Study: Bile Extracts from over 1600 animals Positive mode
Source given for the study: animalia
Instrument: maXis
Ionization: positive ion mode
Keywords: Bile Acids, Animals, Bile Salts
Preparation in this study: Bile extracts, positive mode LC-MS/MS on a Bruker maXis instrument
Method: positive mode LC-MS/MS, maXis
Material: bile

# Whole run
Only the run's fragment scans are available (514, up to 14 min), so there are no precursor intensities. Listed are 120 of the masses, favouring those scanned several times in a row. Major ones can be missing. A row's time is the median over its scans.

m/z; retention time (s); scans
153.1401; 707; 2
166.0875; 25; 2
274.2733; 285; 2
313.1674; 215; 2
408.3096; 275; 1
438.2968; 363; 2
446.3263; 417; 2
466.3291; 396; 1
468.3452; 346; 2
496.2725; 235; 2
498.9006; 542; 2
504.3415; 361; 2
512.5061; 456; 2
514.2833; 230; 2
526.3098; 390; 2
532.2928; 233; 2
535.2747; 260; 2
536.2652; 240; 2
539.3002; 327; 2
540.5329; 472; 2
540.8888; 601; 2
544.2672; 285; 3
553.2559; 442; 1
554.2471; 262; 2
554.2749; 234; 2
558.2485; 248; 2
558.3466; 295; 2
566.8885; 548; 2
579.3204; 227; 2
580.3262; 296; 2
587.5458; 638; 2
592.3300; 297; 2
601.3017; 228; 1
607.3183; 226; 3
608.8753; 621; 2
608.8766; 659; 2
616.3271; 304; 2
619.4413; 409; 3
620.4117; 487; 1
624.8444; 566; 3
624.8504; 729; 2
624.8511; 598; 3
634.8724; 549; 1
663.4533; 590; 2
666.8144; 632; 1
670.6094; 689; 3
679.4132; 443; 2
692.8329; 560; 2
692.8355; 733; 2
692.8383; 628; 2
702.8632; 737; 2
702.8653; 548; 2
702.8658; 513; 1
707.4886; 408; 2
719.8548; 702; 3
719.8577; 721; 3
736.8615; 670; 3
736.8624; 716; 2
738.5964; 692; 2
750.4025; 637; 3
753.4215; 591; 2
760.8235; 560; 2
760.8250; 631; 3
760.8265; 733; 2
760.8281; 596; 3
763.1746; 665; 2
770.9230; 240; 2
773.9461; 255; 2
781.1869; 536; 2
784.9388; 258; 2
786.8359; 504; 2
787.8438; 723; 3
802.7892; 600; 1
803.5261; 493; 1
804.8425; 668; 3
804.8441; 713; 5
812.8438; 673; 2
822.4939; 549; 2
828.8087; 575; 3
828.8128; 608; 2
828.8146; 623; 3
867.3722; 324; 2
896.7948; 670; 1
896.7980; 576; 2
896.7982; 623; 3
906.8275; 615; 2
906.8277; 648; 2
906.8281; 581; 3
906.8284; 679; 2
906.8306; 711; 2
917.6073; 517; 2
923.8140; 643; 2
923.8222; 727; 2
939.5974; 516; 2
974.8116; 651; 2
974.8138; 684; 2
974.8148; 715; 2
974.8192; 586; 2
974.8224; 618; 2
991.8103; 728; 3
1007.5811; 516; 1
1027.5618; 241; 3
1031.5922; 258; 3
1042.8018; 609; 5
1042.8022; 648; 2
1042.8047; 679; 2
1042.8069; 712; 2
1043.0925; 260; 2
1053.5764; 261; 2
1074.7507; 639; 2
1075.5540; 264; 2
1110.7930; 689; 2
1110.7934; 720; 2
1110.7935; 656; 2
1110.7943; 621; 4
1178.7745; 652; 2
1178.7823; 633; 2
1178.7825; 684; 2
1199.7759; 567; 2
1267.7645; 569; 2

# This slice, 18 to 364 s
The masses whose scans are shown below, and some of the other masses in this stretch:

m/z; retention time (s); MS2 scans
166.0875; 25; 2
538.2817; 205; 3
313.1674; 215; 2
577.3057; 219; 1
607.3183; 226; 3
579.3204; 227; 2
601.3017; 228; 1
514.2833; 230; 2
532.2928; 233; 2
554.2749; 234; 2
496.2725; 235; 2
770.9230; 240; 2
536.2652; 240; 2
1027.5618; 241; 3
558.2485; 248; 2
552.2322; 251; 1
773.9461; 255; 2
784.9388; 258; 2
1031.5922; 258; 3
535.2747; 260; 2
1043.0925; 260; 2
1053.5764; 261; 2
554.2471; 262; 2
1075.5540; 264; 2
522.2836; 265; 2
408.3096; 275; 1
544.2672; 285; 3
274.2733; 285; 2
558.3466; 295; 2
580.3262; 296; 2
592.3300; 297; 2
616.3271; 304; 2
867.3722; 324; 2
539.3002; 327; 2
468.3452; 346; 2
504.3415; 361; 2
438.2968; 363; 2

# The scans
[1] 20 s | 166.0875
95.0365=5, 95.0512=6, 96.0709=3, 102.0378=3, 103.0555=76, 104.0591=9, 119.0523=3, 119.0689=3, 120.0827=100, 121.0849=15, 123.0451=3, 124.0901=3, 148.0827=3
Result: Tentative composition C9H12NO2+. A better scan would help confirm this.

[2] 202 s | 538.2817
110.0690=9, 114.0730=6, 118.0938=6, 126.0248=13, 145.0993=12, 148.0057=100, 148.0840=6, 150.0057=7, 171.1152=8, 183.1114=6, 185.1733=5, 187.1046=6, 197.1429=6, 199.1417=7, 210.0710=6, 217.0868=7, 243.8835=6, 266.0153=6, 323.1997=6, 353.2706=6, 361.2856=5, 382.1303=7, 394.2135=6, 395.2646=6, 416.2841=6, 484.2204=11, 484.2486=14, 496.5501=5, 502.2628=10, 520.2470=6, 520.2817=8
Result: Tentative composition C26H45NNaO7S+. Likely class: Steroids and steroid derivatives.
Assigned peaks: 148.0057: C4H6NO3S+ | 382.1303: C16H25NNaO6S+ | 416.2841: C22H42NO4S+

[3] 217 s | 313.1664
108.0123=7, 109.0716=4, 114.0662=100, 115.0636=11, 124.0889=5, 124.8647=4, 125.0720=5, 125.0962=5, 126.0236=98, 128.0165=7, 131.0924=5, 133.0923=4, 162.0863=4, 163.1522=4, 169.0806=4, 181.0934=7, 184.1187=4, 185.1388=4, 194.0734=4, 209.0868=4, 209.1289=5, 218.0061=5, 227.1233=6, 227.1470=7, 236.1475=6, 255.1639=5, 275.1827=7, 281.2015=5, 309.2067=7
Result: Low-mass fragments fit 125.0720 C6H9N2O+. Candidate ion formulas, none certain: C15H26N2O3P+, score 0.20.

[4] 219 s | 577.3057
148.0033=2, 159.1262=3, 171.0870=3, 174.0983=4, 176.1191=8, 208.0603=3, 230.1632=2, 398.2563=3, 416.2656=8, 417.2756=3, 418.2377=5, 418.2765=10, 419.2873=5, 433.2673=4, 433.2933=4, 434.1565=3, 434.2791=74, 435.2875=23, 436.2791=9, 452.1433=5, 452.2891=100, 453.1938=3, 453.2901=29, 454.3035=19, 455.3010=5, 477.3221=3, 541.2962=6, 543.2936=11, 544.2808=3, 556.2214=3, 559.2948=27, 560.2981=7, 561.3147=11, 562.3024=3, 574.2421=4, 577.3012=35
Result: Losses from the precursor: H2O to 559.2948. Candidate ion formulas, none certain: C25H45N4O11+, score 0.15.

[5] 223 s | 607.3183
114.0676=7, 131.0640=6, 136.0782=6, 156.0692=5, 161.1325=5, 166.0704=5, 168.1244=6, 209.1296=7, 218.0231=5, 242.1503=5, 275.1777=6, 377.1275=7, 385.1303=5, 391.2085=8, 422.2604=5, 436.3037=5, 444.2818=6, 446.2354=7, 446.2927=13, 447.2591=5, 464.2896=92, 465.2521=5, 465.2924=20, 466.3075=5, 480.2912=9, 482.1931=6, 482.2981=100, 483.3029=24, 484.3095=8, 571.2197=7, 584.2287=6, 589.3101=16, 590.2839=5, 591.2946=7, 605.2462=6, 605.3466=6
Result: Losses from the precursor: H2O to 589.3101. Low-mass fragments fit 161.1325 C12H17+.

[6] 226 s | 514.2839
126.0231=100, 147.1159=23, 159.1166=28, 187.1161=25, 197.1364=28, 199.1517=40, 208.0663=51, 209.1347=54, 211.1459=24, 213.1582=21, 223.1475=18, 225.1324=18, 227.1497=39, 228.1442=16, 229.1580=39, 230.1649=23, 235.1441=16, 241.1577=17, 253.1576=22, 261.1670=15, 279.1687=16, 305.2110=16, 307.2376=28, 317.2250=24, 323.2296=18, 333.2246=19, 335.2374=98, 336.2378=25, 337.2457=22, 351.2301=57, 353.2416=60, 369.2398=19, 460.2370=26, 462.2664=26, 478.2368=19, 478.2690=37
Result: Ion C26H44NO7S+, likely [M+H]+ of C26H43NO7S; structure open.
Assigned peaks: 147.1159: C11H15+ | 159.1166: C12H15+ | 187.1161: C10H19OS+ | 197.1364: C12H21S+ | 199.1517: C12H23S+ | 209.1347: C13H21S+ | 223.1475: C17H19+ | 225.1324: C9H21O6+ | 229.1580: C16H21O+ | 230.1649: C16H22O+• | 241.1577: C17H21O+ | 253.1576: C18H21O+ | 261.1670: C17H25S+ | 305.2110: C19H29O3+ | 317.2250: C24H29+ | 351.2301: C24H31O2+ | 369.2398: C24H33O3+ | 460.2370: C22H38NO7S+ loss of C4H6 | 478.2368: C26H38O6S+•
Candidates for C26H43NO7S [M+H]+, with the chance of each: 7-oxo-taurodeoxycholate, CC(CCC(=O)NCCS(=O)(=O)O)C1CCC2C3C(=O)CC4CC(O)CCC4(C)C3CC(O)C12C 0.19 | something else 0.81

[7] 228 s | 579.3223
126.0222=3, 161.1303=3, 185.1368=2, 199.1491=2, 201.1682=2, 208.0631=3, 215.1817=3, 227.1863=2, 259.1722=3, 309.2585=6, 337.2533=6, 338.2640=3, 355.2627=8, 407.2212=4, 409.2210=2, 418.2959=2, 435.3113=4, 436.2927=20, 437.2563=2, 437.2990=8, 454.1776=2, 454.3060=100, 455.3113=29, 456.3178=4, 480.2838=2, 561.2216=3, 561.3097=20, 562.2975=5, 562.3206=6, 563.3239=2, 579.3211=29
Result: Losses from the precursor: H2O to 561.3097. Candidate ion formulas, none certain: C29H47N4O6S+, score 0.16.

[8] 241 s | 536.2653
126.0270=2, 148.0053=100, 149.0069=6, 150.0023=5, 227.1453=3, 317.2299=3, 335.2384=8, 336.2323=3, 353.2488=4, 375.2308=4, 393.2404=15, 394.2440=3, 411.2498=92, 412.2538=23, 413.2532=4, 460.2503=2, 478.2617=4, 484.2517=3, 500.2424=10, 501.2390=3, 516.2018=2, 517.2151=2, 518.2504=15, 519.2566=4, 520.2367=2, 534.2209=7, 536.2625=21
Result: Tentatively CC(CCC(=O)NCCS(=O)(=O)O)C1CCC2C3C(O)CC4CC(O)CCC4(C)C3CC(=O)C12C or a related isomer (C26H43NO7S, [M+Na]+). Likely class: Steroids and steroid derivatives.
Assigned peaks: 148.0053: C4H6NO3S+ | 150.0023: C3H4NO6+ | 411.2498: C24H36NaO4+ | 518.2504: C26H41NNaO6S+ loss of H2O | 536.2625: C26H43NNaO7S+ precursor

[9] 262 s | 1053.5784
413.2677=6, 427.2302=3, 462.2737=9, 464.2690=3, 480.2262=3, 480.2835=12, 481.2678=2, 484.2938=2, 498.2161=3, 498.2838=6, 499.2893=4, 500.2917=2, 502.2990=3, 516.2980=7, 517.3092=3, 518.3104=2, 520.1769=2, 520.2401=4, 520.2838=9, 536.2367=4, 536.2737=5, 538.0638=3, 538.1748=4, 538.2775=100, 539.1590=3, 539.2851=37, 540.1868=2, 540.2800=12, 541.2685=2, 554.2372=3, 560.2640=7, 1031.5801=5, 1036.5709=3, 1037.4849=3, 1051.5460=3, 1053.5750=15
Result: Ion formula C52H90N2NaO14S2+; adduct and structure open. Some main peaks are unassigned, so the spectrum may be mixed.

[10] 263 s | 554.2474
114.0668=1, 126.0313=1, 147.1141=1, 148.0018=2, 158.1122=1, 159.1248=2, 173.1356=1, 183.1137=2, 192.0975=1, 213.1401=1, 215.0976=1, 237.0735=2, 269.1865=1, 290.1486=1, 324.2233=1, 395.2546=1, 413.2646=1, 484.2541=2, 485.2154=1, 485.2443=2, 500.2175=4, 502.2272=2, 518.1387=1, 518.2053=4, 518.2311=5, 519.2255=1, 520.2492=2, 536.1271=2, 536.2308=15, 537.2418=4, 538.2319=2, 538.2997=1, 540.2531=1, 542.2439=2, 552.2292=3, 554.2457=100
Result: Tentative composition C29H36N3O8+. A better scan would help confirm this.
Assigned peaks: 114.0668: C4H8N3O+ | 183.1137: C9H15N2O2+ | 192.0975: C6H14N3O4+ | 269.1865: C14H25N2O3+ | 290.1486: C15H20N3O3+ | 395.2546: C26H35O3+ | 484.2541: C27H36N2O6+• | 485.2154: C27H33O8+ loss of C2H3N3 | 500.2175: C29H30N3O5+ loss of 3 H2O | 502.2272: C26H34N2O8+• | 518.2053: C29H30N2O7+• | 518.2311: C29H32N3O6+ loss of 2 H2O | 537.2418: C29H35N3O7+• | 538.2319: C29H34N2O8+• | 554.2457: C29H36N3O8+ precursor

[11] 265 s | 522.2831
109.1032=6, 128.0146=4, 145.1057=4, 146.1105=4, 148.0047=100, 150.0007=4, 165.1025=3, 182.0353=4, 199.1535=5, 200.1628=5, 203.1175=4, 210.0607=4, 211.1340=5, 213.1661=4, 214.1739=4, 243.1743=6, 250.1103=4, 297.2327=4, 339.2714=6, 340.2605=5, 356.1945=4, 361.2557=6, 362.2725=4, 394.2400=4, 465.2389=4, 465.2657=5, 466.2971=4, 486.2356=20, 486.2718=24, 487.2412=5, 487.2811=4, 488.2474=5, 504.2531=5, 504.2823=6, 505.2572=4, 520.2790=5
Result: Ion formula C26H45NNaO6S+; adduct and structure open.
Assigned peaks: 128.0146: C3H7NNaOS+ | 148.0047: C2H7NNaO3S+ | 200.1628: C11H22NO2+ | 211.1340: C12H19O3+ | 213.1661: C13H25S+ | 243.1743: C17H23O+ | 362.2725: C19H40NO3S+
Candidates for C26H45NO6S [M+Na]+, with the chance of each: Taurodeoxycholic acid, CC(CCC(=O)NCCS(=O)(=O)O)C1CCC2C3CCC4CC(O)CCC4(C)C3CC(O)C12C 0.10 | Taurochenodeoxycholic acid, CC(CCC(=O)NCCS(=O)(=O)O)C1CCC2C3C(O)CC4CC(O)CCC4(C)C3CCC12C 0.05 | something else 0.85

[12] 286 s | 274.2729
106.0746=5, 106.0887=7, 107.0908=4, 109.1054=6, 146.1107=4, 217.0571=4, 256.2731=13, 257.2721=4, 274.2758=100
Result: Tentative composition C16H36NO2+. A better scan would help confirm this.

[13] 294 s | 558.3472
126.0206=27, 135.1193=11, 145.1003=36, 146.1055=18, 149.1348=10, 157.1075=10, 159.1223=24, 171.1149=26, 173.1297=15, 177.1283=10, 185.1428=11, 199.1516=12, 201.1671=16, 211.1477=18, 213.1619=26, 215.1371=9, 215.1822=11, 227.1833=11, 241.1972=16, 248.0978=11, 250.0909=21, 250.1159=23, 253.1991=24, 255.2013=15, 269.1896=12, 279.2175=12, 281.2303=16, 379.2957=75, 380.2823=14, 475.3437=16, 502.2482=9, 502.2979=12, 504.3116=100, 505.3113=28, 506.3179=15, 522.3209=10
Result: Tentatively CC(CCCC(C)C1CCC2C3C(O)CC4CC(O)CCC4(C)C3CC(O)C12C)C(=O)NCCS(=O)(=O)O or a related isomer (C29H51NO7S, [M+H]+). Likely class: Steroids and steroid derivatives.
Assigned peaks: 126.0206: C2H8NO3S+ | 145.1003: C11H13+ | 177.1283: C12H17O+ | 199.1516: C12H23S+ | 201.1671: C12H25S+ | 211.1477: C16H19+ | 213.1619: C16H21+ | 215.1822: C13H27S+ | 227.1833: C14H27S+ | 241.1972: C15H29S+ | 253.1991: C16H29S+ | 269.1896: C19H25O+ | 279.2175: C14H31O5+ | 281.2303: C18H33S+ | 380.2823: C19H42NO4S+ | 504.3116: C29H46NO4S+ loss of 3 H2O | 522.3209: C29H48NO5S+ loss of 2 H2O
Candidates for C29H51NO7S [M+H]+, with the chance of each: CC(CCCC(C)C1CCC2C3C(O)CC4CC(O)CCC4(C)C3CC(O)C12C)C(=O)NCCS(=O)(=O)O 0.25 | CC(CCCC(C)C1CCC2C3C(O)CC4CC(O)CC(O)C4(C)C3CCC12C)C(=O)NCCS(=O)(=O)O 0.08 | COC1CC2CCC(C(O)CC3CC(O)CCC32C)C2CCC(C(C)CCC(=O)NCCS(=O)(=O)O)C12C 0.05 | something else 0.62

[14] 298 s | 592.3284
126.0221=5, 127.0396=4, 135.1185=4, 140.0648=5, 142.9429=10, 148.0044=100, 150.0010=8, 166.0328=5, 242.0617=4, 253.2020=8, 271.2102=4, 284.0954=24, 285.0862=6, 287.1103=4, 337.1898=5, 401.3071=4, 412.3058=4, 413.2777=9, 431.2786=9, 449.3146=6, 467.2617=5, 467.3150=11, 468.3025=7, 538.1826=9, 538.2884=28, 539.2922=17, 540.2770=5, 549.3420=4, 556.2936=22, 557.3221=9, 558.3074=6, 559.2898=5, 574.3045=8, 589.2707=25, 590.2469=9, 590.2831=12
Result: Tentative composition C30H51NNaO7S+. Likely class: Steroids and steroid derivatives.
Assigned peaks: 126.0221: C2H8NO3S+ | 127.0396: C6H7O3+ | 148.0044: C2H7NNaO3S+ | 166.0328: C8H8NOS+ | 271.2102: C16H31OS+ | 284.0954: C13H18NO4S+ | 538.2884: C27H47NaO7S+•

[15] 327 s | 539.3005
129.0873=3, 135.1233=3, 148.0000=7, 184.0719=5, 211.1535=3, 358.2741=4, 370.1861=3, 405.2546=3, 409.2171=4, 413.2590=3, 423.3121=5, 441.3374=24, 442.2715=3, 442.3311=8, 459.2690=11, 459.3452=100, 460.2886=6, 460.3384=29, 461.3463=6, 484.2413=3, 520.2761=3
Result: Ion C27H48NaO7S+, likely [M+Na]+ of C27H48O7S; structure open. Likely class: Steroids and steroid derivatives.
Assigned peaks: 459.3452: C27H48NaO4+ loss of SO3

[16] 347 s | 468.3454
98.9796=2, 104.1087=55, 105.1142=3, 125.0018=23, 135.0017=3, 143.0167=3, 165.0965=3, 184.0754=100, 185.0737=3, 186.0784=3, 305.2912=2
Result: Ion formula C23H51NO6P+; adduct and structure open. A better scan would help confirm this.

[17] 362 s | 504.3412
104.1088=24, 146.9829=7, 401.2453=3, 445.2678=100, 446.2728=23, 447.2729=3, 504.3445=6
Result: A weak lead: LPC O-16:0, C24H52NO6P, [M+Na]+.
Assigned peaks: 146.9829: C4H4O4P+ | 445.2678: C21H43NaO6P+ loss of C3H9N | 504.3445: C24H52NNaO6P+ precursor

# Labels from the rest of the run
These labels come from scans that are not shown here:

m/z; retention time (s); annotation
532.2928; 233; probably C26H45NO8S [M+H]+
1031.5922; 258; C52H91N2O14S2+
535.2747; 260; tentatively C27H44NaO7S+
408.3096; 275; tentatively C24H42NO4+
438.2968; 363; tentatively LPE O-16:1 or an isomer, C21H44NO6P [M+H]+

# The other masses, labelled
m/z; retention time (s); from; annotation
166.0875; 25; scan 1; tentatively C9H12NO2+
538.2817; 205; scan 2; tentatively C26H45NNaO7S+
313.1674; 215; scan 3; unknown
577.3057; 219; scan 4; unknown
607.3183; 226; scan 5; unknown
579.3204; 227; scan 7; unknown
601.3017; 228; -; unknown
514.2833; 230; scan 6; probably C26H43NO7S [M+H]+
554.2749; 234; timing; probably [M+Na]+ of the molecule that gives 532.2928 (C26H45NO8S)
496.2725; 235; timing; probably [M+H-2H2O]+ of the molecule that gives 532.2928 (C26H45NO8S)
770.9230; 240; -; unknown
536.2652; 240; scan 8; tentatively CC(CCC(=O)NCCS(=O)(=O)O)C1CCC2C3C(O)CC4CC(O)CCC4(C)C3CC(=O)C12C or an isomer, C26H43NO7S [M+Na]+
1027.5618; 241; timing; probably [2M+H]+ of the molecule that gives 536.2652 (C26H43NO7S)
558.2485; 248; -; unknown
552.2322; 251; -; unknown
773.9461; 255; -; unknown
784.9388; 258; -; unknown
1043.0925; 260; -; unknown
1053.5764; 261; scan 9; probably C52H90N2NaO14S2+ (the spectrum may be mixed)
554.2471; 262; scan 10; tentatively C29H36N3O8+
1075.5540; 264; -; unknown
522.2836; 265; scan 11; C26H45NNaO6S+
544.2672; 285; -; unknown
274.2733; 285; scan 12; tentatively C16H36NO2+
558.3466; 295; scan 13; tentatively CC(CCCC(C)C1CCC2C3C(O)CC4CC(O)CCC4(C)C3CC(O)C12C)C(=O)NCCS(=O)(=O)O or an isomer, C29H51NO7S [M+H]+
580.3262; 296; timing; probably [M+Na]+ of the molecule that gives 558.3466 (C29H51NO7S)
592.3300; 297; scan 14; tentatively C30H51NNaO7S+
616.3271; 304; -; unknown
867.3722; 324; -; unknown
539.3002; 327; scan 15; probably C27H48O7S [M+Na]+
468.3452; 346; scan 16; probably C23H51NO6P+
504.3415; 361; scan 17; tentatively LPC O-16:0, C24H52NO6P [M+Na]+

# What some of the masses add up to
- At 233 s, 3 masses probably come from one molecule, C26H45NO8S: 532.2928 [M+H]+, 554.2749 [M+Na]+ and 496.2725 [M+H-2H2O]+.
- At 240 s, 2 masses probably come from one molecule, tentatively CC(CCC(=O)NCCS(=O)(=O)O)C1CCC2C3C(O)CC4CC(O)CCC4(C)C3CC(=O)C12C or an isomer (C26H43NO7S): 536.2652 [M+Na]+ and 1027.5618 [2M+H]+.
- At 295 s, 2 masses probably come from one molecule, tentatively CC(CCCC(C)C1CCC2C3C(O)CC4CC(O)CCC4(C)C3CC(O)C12C)C(=O)NCCS(=O)(=O)O or an isomer (C29H51NO7S): 558.3466 [M+H]+ and 580.3262 [M+Na]+.